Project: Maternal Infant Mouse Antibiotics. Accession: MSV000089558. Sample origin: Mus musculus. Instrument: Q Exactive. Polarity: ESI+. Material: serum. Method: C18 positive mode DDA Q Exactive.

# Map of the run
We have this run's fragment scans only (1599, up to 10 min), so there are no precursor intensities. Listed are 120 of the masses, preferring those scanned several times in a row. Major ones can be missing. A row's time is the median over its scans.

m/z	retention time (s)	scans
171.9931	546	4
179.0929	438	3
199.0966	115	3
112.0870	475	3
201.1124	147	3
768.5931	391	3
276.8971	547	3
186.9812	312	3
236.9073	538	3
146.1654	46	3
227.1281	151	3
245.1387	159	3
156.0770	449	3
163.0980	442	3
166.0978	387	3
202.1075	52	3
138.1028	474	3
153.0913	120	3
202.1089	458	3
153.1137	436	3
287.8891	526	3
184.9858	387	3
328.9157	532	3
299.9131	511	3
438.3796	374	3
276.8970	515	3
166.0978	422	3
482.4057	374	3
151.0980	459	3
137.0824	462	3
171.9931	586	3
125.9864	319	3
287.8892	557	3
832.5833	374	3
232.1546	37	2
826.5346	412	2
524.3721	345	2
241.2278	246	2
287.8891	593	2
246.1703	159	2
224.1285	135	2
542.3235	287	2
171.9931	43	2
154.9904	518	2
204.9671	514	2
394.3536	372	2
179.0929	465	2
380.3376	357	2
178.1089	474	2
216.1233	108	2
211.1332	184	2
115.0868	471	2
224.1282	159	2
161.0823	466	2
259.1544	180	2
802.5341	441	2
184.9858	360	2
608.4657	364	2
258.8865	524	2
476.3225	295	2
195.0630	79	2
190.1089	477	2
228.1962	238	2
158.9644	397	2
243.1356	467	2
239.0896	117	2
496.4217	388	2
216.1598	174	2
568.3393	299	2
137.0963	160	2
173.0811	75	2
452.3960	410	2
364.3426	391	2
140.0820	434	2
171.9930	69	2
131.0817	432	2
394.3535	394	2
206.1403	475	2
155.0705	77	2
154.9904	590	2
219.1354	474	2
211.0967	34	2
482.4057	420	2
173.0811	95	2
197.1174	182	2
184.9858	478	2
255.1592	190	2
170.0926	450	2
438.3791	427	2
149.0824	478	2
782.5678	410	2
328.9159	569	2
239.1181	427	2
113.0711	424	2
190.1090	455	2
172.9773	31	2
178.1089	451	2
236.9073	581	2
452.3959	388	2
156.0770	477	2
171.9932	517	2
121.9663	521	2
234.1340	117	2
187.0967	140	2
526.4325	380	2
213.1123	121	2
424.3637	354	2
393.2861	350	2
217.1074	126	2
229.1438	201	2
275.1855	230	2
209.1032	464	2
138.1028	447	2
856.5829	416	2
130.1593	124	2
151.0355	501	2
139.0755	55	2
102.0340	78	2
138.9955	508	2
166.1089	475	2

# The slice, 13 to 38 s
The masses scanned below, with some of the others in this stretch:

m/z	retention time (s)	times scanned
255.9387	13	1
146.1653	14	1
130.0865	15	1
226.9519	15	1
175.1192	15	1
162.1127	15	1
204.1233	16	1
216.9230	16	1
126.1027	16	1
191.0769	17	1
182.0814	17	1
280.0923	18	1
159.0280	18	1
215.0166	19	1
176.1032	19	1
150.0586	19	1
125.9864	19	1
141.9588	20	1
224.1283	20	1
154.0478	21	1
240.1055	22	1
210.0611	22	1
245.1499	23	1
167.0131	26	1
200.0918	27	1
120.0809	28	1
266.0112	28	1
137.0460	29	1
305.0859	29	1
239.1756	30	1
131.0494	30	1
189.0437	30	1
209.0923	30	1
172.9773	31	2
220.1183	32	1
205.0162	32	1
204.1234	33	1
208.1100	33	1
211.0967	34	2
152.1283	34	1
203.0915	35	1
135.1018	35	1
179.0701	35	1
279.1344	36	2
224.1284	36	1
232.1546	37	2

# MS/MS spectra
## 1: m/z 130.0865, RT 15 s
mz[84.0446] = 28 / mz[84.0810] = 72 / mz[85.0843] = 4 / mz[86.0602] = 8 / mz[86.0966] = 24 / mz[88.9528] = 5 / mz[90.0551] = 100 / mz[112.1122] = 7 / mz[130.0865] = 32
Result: Ion formula C6H12NO2+; adduct and structure open. (p = 1.00).
Fragment ions:
- m/z 84.0446 C4H6NO+ (C2H6O lost)
- m/z 84.0810 C5H10N+ (CH2O2 lost)
- m/z 86.0602 C4H8NO+ (C2H4O lost)
- m/z 86.0966 C5H12N+ (CO2 lost)
- m/z 90.0551 C3H8NO2+ (C3H4 lost)
- m/z 130.0865 C6H12NO2+ (precursor)

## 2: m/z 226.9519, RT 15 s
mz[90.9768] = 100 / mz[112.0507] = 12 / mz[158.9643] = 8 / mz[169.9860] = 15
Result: Likely salt cluster ion. (p = 0.80)

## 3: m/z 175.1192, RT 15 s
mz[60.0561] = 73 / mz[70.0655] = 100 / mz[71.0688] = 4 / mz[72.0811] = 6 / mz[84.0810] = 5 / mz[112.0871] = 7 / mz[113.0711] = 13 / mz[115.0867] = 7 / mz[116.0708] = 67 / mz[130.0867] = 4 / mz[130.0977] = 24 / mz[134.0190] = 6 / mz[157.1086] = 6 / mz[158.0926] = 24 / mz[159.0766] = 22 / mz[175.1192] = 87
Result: Arginine, C6H14N4O2, [M+H]+, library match (level 2). SMILES N=C(N)NCCCC(N)C(=O)O.
Fragment ions:
- m/z 70.0655 C4H8N+ (C2H7N3O2 lost)
- m/z 72.0811 C4H10N+ (C2H5N3O2 lost)
- m/z 112.0871 C5H10N3+ (CH5NO2 lost)
- m/z 113.0711 C5H9N2O+ (CH6N2O lost)
- m/z 115.0867 C5H11N2O+ (CH4N2O lost)
- m/z 116.0708 C5H10NO2+ (piece *CCCC(N)C(=O)O)
- m/z 130.0977 C5H12N3O+ (CH3NO lost)
- m/z 157.1086 C6H13N4O+ (H2O lost)
- m/z 158.0926 C6H12N3O2+ (NH3 lost)
- m/z 175.1192 C6H15N4O2+ (precursor)

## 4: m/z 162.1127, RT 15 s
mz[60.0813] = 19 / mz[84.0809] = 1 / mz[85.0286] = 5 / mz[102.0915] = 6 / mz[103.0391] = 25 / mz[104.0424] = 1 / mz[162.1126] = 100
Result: Ion formula C7H16NO3+; adduct and structure open. (p = 1.00).
Fragment ions:
- m/z 60.0813 C3H10N+ (C4H6O3 lost)
- m/z 84.0809 C5H10N+ (C2H6O3 lost)
- m/z 85.0286 C4H5O2+
- m/z 102.0915 C5H12NO+ (C2H4O2 lost)
- m/z 103.0391 C4H7O3+ (C3H9N lost)
- m/z 162.1126 C7H16NO3+ (precursor)

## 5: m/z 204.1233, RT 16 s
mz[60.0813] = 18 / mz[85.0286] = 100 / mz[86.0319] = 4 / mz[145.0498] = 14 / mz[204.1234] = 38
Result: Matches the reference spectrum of Acetylcarnitine. Formula C9H18NO4, ion [M]+, structure CC(=O)OC(CC(=O)O)C[N+](C)(C)C. In shorthand, CAR 2:0. Isomers are not excluded.
Fragment ions:
- m/z 60.0813 C3H10N+ protonated trimethylamine
- m/z 85.0286 C4H5O2+ acylcarnitine marker
- m/z 145.0498 C6H9O4+ (piece *CC(CC(=O)O)OC(C)=O)
- m/z 204.1234 C9H18NO4+ (precursor)

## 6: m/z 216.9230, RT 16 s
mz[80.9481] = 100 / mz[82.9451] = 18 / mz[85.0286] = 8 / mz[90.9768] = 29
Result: Probably not a sample metabolite as such: salt cluster ion, C2O2ClF3Na3+. (p = 0.97)

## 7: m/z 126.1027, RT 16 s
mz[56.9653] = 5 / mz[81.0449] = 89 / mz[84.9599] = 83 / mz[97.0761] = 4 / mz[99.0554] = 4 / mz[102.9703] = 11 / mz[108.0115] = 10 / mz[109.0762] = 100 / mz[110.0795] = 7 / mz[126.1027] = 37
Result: Likely formula C6H11N3 ([M+H]+, ion C6H12N3+). (p = 0.98).
Fragment ions:
- m/z 81.0449 C4H5N2+ (C2H7N lost)
- m/z 97.0761 C5H9N2+ (CH3N lost)
- m/z 109.0762 C6H9N2+ (NH3 lost)
- m/z 126.1027 C6H12N3+ (precursor)

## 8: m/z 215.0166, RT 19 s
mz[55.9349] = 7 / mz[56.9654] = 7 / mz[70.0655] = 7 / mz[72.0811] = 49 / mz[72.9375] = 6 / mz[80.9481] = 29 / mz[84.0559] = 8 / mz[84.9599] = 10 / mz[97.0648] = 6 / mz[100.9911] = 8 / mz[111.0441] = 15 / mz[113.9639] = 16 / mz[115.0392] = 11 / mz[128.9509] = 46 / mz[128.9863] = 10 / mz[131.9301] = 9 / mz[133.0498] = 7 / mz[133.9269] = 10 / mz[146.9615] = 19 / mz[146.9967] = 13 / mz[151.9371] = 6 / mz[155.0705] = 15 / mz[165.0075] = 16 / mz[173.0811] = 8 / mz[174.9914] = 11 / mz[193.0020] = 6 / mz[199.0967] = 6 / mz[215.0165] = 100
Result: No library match. No formula scored well. By mass alone: 115.0392 C5H7O3+.

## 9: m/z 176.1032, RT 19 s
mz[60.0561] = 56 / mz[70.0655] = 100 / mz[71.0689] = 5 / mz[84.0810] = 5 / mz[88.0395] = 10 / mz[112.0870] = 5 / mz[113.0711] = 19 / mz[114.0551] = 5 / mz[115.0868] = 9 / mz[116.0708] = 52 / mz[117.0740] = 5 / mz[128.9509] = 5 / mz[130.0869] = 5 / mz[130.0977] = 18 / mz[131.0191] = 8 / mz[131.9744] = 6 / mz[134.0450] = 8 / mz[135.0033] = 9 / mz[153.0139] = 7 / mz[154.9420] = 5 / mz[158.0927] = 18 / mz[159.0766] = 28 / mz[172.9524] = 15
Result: [M+H]+ of C6H13N3O3, probably Citrulline, NC(=O)NCCCC(N)C(=O)O. (p = 0.87).
Possible structures for C6H13N3O3 [M+H]+ (probability):
- Citrulline, NC(=O)NCCCC(N)C(=O)O, p=0.87
- something else, p=0.13
Fragment ions:
- m/z 70.0655 C4H8N+ (C2H6N2O3 lost)
- m/z 84.0810 C5H10N+ (CH4N2O3 lost)
- m/z 88.0395 C3H6NO2+ (C3H8N2O lost)
- m/z 112.0870 C5H10N3+ (CH2O2 + H2O lost)
- m/z 113.0711 C5H9N2O+ (CH5NO2 lost)
- m/z 114.0551 C5H8NO2+ (CH6N2O lost)
- m/z 115.0868 C5H11N2O+ (CH3NO2 lost)
- m/z 116.0708 C5H10NO2+ (piece *CCCC(N)C(=O)O)
- m/z 130.0977 C5H12N3O+ (CH2O2 lost)
- m/z 158.0927 C6H12N3O2+ (H2O lost)
- m/z 159.0766 C6H11N2O3+ (NH3 lost)

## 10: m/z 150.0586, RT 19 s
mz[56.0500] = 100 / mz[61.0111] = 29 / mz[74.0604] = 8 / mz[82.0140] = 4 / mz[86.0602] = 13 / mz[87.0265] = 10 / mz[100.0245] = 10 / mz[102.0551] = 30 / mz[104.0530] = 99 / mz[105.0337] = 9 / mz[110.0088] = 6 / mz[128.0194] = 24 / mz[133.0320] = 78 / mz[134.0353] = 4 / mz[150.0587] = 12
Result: Level 2: Methionine | C5H11NO2S | [M+H]+ | CSCCC(N)C(=O)O.
Fragment ions:
- m/z 56.0500 C3H6N+ (C2H6O2S lost)
- m/z 61.0111 C2H5S+ (C3H7NO2 lost)
- m/z 74.0604 C3H8NO+ (C2H4OS lost)
- m/z 87.0265 C4H7S+ (CH5NO2 lost)
- m/z 102.0551 C4H8NO2+ (CH4S lost)
- m/z 104.0530 C4H10NS+ (CH2O2 lost)
- m/z 133.0320 C5H9O2S+ (NH3 lost)
- m/z 150.0587 C5H12NO2S+ (precursor)

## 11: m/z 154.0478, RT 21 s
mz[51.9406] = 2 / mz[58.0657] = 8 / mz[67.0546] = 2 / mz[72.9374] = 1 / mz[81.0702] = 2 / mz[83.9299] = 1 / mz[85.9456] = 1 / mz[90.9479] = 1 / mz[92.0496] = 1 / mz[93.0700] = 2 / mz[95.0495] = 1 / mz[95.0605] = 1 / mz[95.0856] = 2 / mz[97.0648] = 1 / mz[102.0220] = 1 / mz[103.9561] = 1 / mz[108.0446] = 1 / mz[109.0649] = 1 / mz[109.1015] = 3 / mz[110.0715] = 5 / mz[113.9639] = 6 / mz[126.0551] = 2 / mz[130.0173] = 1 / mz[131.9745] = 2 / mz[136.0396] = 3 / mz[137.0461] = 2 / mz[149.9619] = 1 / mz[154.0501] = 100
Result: Likely formula C7H7NO3 ([M+H]+, ion C7H8NO3+).

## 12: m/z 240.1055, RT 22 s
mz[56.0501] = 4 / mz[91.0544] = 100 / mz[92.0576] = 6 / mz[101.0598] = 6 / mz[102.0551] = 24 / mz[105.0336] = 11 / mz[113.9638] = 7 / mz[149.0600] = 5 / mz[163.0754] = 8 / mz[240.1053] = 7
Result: Likely formula C12H17NO2S ([M+H]+, ion C12H18NO2S+). (p = 0.97).
Fragment ions:
- m/z 56.0501 C3H6N+ (C9H12O2S lost)
- m/z 91.0544 C7H7+ (C5H11NO2S lost)
- m/z 101.0598 C5H9O2+ (C7H9NS lost)
- m/z 102.0551 C4H8NO2+ (C8H10S lost)
- m/z 105.0336 C7H5O+ (C5H13NOS lost)
- m/z 113.9638 C3NO2S+ (C9H18 lost)
- m/z 149.0600 C9H9O2+ (C3H9NS lost)
- m/z 163.0754 C10H11O2+ (C2H7NS lost)
- m/z 240.1053 C12H18NO2S+ (precursor)

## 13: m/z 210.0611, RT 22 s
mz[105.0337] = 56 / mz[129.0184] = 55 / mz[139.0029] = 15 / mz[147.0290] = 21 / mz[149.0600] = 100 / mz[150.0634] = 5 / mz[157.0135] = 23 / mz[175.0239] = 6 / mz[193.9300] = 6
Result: [M+NH4]+ of C6H8O7, probably Citric acid, O=C(O)CC(O)(CC(=O)O)C(=O)O. Much of the strong signal is not assigned to this ion.

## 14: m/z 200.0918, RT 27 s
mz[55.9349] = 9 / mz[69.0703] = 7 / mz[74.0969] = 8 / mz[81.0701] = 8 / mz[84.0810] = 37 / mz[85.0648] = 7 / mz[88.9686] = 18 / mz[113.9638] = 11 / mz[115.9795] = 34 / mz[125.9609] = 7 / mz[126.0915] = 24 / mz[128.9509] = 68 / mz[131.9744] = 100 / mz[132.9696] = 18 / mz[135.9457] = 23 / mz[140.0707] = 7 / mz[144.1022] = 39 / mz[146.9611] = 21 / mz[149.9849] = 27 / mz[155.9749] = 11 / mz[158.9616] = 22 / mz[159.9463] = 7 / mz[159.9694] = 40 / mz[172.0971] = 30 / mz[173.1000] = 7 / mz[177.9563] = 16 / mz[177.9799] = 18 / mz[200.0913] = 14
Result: Ion formula C9H14NO4+; adduct and structure open. This scan alone may not settle the call. Much of the strong signal is not assigned to this ion.

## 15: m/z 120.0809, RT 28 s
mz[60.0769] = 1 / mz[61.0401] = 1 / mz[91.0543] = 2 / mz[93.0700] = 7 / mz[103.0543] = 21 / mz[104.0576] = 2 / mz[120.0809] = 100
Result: Ion formula C8H10N+; adduct and structure open. (p = 1.00).
Fragment ions:
- m/z 91.0543 C7H7+ (CH3N lost)
- m/z 93.0700 C7H9+ (HCN lost)
- m/z 103.0543 C8H7+ (NH3 lost)
- m/z 120.0809 C8H10N+ (precursor)

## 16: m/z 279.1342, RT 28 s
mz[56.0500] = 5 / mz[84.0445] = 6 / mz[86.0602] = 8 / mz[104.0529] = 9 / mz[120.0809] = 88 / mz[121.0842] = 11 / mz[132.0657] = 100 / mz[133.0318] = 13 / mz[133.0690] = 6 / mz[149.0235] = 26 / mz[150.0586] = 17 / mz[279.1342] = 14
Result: [M+H]+ of C14H18N2O4; probably NC(Cc1ccccc1)C(=O)N1CC(O)CC1C(=O)O or a near isomer. (p = 0.74). Likely class: Carboxylic acids and derivatives.
Fragment ions:
- m/z 56.0500 C3H6N+
- m/z 84.0445 C4H6NO+ (C10H13NO3 lost)
- m/z 86.0602 C4H8NO+ (C10H11NO3 lost)
- m/z 120.0809 C8H10N+ (C6H9NO4 lost)
- m/z 132.0657 C5H10NO3+ (C9H9NO lost)
- m/z 149.0235 C8H5O3+ (C6H14N2O lost)
- m/z 279.1342 C14H19N2O4+ (precursor)

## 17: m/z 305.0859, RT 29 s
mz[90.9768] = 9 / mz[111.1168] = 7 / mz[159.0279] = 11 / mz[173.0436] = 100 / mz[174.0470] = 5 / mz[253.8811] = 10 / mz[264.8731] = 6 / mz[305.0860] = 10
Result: Ion formula C11H14N4NaO5+; adduct and structure open. This ion alone may not settle the call. (p = 0.95).
Fragment ions:
- m/z 159.0279 C5H4N4NaO+ (C6H10O4 lost)
- m/z 173.0436 C6H6N4NaO+ (C5H8O4 lost)
- m/z 305.0860 C11H14N4NaO5+ (precursor)

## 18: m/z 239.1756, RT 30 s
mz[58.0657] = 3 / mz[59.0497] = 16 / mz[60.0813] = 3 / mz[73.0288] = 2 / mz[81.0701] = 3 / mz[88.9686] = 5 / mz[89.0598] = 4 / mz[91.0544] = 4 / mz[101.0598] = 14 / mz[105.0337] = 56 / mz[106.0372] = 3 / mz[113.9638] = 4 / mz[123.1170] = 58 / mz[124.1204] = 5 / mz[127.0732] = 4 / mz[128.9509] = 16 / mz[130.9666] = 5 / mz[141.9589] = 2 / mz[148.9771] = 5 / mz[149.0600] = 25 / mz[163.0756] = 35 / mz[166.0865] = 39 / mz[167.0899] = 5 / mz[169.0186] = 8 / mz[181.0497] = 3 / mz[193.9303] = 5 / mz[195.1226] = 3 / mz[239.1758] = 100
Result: Best ion formula, uncertain: C13H23N2O2+. This spectrum alone may not be enough to confirm it. (p = 0.82).
Possible structures (probability):
- 1-(2,2,6,6-tetramethylpiperidin-4-yl)pyrrolidine-2,5-dione, CC1(C)CC(N2C(=O)CCC2=O)CC(C)(C)N1 as [M+H]+, p=0.21
- 1-(2,2,6,6-tetramethylpiperidin-4-yl)pyrrolidine-2,4-dione, CC1(C)CC(N2CC(=O)CC2=O)CC(C)(C)N1 as [M+H]+, p=0.07
- 3-(2,2,6,6-tetramethylpiperidin-4-yl)pyrrolidine-2,5-dione, CC1(C)CC(C2CC(=O)NC2=O)CC(C)(C)N1 as [M+H]+, p=0.06
- CC1(C)CC(NC(=O)CCC(=O)O)CC(C)(C)N1 as [M+H-H2O]+, p=0.03
- something else, p=0.63
Fragment ions:
- m/z 58.0657 C3H8N+ (C10H15NO2 lost)
- m/z 59.0497 C3H7O+ (C10H16N2O lost)
- m/z 60.0813 C3H10N+ (C10H13NO2 lost)
- m/z 73.0288 C3H5O2+ (C10H18N2 lost)
- m/z 81.0701 C6H9+ (C7H14N2O2 lost)
- m/z 91.0544 C7H7+ (C6H16N2O2 lost)
- m/z 101.0598 C5H9O2+ (C8H14N2 lost)
- m/z 105.0337 C7H5O+
- m/z 123.1170 C9H15+ (C4H8N2O2 lost)
- m/z 166.0865 C9H12NO2+ (C4H11N lost)
- m/z 239.1758 C13H23N2O2+ (precursor)

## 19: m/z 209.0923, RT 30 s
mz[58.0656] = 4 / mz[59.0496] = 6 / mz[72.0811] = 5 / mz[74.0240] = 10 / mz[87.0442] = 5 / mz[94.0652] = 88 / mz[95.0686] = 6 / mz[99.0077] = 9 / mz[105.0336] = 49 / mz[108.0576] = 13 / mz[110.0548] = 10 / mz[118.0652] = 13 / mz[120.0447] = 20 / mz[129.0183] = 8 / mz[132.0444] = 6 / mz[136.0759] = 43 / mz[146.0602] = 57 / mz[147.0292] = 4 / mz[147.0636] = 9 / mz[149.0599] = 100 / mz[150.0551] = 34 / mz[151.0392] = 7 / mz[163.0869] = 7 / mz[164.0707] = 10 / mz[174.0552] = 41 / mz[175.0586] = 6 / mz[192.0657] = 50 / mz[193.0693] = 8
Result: Best structure, with high confidence: Kynurenine, Nc1ccccc1C(=O)CC(N)C(=O)O (C10H12N2O3, [M+H]+). (p = 0.92).
Possible structures for C10H12N2O3 [M+H]+ (probability):
- Kynurenine, Nc1ccccc1C(=O)CC(N)C(=O)O, p=0.92
- something else, p=0.08
Fragment ions:
- m/z 58.0656 C3H8N+ (C7H5NO3 lost)
- m/z 59.0496 C3H7O+ (C7H6N2O2 lost)
- m/z 72.0811 C4H10N+ (C6H3NO3 lost)
- m/z 74.0240 C2H4NO2+ (C8H9NO lost)
- m/z 87.0442 C4H7O2+ (C6H6N2O lost)
- m/z 94.0652 C6H8N+ (piece *c1ccccc1N)
- m/z 99.0077 C4H3O3+ (C6H10N2 lost)
- m/z 105.0336 C7H5O+ benzoyl
- m/z 108.0576 C7H8O+•
- m/z 118.0652 C8H8N+ (C2H5NO3 lost)
- m/z 120.0447 C7H6NO+ (piece *C(=O)c1ccccc1N)
- m/z 132.0444 C8H6NO+ (C2H7NO2 lost)
- m/z 136.0759 C8H10NO+ (piece *CC(=O)c1ccccc1N)
- m/z 146.0602 C9H8NO+ (CH5NO2 lost)
- m/z 149.0599 C9H9O2+ (CH4N2O lost)
- m/z 150.0551 C8H8NO2+ (C2H5NO lost)
- m/z 151.0392 C8H7O3+ (C2H6N2 lost)
- m/z 163.0869 C9H11N2O+ (CH2O2 lost)
- m/z 164.0707 C9H10NO2+ (CH3NO lost)
- m/z 174.0552 C10H8NO2+ (H2O + NH3 lost)
- m/z 192.0657 C10H10NO3+ (NH3 lost)

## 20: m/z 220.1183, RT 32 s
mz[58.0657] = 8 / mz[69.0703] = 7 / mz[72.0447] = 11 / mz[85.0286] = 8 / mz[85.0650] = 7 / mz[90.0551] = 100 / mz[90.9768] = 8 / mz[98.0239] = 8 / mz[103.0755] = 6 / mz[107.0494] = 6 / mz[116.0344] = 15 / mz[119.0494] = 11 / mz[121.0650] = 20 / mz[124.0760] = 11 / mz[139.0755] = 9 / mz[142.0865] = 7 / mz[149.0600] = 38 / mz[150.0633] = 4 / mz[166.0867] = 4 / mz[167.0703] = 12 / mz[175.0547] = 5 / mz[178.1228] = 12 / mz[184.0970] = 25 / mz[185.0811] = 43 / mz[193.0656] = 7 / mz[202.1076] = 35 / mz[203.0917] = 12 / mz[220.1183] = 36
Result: Ion formula C9H18NO5+; adduct and structure open. (p = 1.00).
Fragment ions:
- m/z 58.0657 C3H8N+ (C6H10O5 lost)
- m/z 69.0703 C5H9+ (C4H9NO5 lost)
- m/z 72.0447 C3H6NO+ (C6H12O4 lost)
- m/z 85.0286 C4H5O2+ (C5H13NO3 lost)
- m/z 85.0650 C5H9O+ (C4H9NO4 lost)
- m/z 90.0551 C3H8NO2+ (C6H10O3 lost)
- m/z 98.0239 C4H4NO2+
- m/z 103.0755 C5H11O2+ (C4H7NO3 lost)
- m/z 107.0494 C7H7O+
- m/z 116.0344 C4H6NO3+ (C5H12O2 lost)
- m/z 119.0494 C8H7O+
- m/z 121.0650 C8H9O+
- m/z 124.0760 C7H10NO+
- m/z 139.0755 C8H11O2+
- m/z 142.0865 C7H12NO2+ (C2H6O3 lost)
- m/z 149.0600 C9H9O2+
- m/z 166.0867 C9H12NO2+ (3 H2O lost)
- m/z 167.0703 C9H11O3+ (2 H2O + NH3 lost)
- m/z 184.0970 C9H14NO3+ (2 H2O lost)
- m/z 185.0811 C9H13O4+ (H2O + NH3 lost)
- m/z 202.1076 C9H16NO4+ (H2O lost)
- m/z 203.0917 C9H15O5+ (NH3 lost)
- m/z 220.1183 C9H18NO5+ (precursor)

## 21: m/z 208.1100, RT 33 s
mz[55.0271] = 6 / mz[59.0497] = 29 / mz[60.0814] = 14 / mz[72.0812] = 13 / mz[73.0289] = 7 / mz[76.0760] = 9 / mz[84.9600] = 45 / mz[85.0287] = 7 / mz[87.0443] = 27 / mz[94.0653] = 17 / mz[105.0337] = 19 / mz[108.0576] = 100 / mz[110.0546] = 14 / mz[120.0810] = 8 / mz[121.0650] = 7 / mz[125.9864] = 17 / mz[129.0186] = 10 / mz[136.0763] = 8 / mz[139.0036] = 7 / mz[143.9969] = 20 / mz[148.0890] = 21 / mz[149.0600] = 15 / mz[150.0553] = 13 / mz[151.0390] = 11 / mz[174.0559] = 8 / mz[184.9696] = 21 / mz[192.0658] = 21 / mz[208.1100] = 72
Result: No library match. No formula scored well. Losses from the precursor: C2H4O2 to 148.0890. By mass alone: 136.0763 C8H10NO+, 121.0650 C8H9O+, 120.0810 C8H10N+, 94.0653 C6H8N+, 87.0443 C4H7O2+, 85.0287 C4H5O2+, 76.0760 C3H10NO+, 73.0289 C3H5O2+, 72.0812 C4H10N+.

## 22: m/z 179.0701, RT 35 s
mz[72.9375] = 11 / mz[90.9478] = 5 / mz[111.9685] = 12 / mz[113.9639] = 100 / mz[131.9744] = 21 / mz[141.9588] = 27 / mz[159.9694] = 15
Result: Likely inorganic or metal-containing ion. (p = 0.80)

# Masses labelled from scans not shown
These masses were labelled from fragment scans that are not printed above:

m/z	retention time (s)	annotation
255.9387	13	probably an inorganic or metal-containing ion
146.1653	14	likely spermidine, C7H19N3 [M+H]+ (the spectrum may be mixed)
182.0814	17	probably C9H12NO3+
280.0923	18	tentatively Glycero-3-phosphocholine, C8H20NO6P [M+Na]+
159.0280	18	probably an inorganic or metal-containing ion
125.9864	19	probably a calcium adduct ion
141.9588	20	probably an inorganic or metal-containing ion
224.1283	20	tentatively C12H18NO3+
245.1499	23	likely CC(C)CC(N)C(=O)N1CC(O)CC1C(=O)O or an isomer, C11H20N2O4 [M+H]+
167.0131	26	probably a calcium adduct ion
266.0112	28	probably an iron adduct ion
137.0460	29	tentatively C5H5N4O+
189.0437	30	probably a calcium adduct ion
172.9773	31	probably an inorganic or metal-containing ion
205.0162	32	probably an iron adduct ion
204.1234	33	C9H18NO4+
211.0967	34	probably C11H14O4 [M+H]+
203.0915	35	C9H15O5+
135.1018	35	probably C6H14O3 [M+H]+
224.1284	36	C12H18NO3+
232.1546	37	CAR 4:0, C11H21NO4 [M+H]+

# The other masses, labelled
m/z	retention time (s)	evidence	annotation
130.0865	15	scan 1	C6H12NO2+
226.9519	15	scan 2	probably a salt cluster ion
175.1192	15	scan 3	putatively Arginine, C6H14N4O2 [M+H]+
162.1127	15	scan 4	C7H16NO3+
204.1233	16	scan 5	putatively Acetylcarnitine, C9H18NO4 [M]+
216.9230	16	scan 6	probably a salt cluster ion
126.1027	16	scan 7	probably C6H11N3 [M+H]+
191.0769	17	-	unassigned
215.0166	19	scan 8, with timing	probably [M+Na]+ of the molecule that gives 210.0611 (likely Citric acid)
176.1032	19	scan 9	likely Citrulline, C6H13N3O3 [M+H]+
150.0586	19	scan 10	putatively Methionine, C5H11NO2S [M+H]+
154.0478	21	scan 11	probably C7H7NO3 [M+H]+
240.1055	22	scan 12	probably C12H17NO2S [M+H]+
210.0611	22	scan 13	likely Citric acid, C6H8O7 [M+NH4]+ (the spectrum may be mixed)
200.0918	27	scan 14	probably C9H14NO4+ (the spectrum may be mixed)
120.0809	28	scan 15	C8H10N+
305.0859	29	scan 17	probably C11H14N4NaO5+
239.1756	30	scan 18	tentatively C13H23N2O2+
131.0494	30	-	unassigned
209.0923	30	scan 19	Kynurenine, C10H12N2O3 [M+H]+
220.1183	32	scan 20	C9H18NO5+
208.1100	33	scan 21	unassigned
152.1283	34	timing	probably [M+NH4]+ of the molecule that gives 135.1018 (C6H14O3)
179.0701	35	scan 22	probably an inorganic or metal-containing ion
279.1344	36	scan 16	likely NC(Cc1ccccc1)C(=O)N1CC(O)CC1C(=O)O or an isomer, C14H18N2O4 [M+H]+

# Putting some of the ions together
- At 22 s, 2 masses probably come from one molecule, likely Citric acid (C6H8O7): 210.0611 [M+NH4]+ and 215.0166 [M+Na]+.
- At 35 s, 2 masses probably come from one molecule, C6H14O3: 135.1018 [M+H]+ and 152.1283 [M+NH4]+.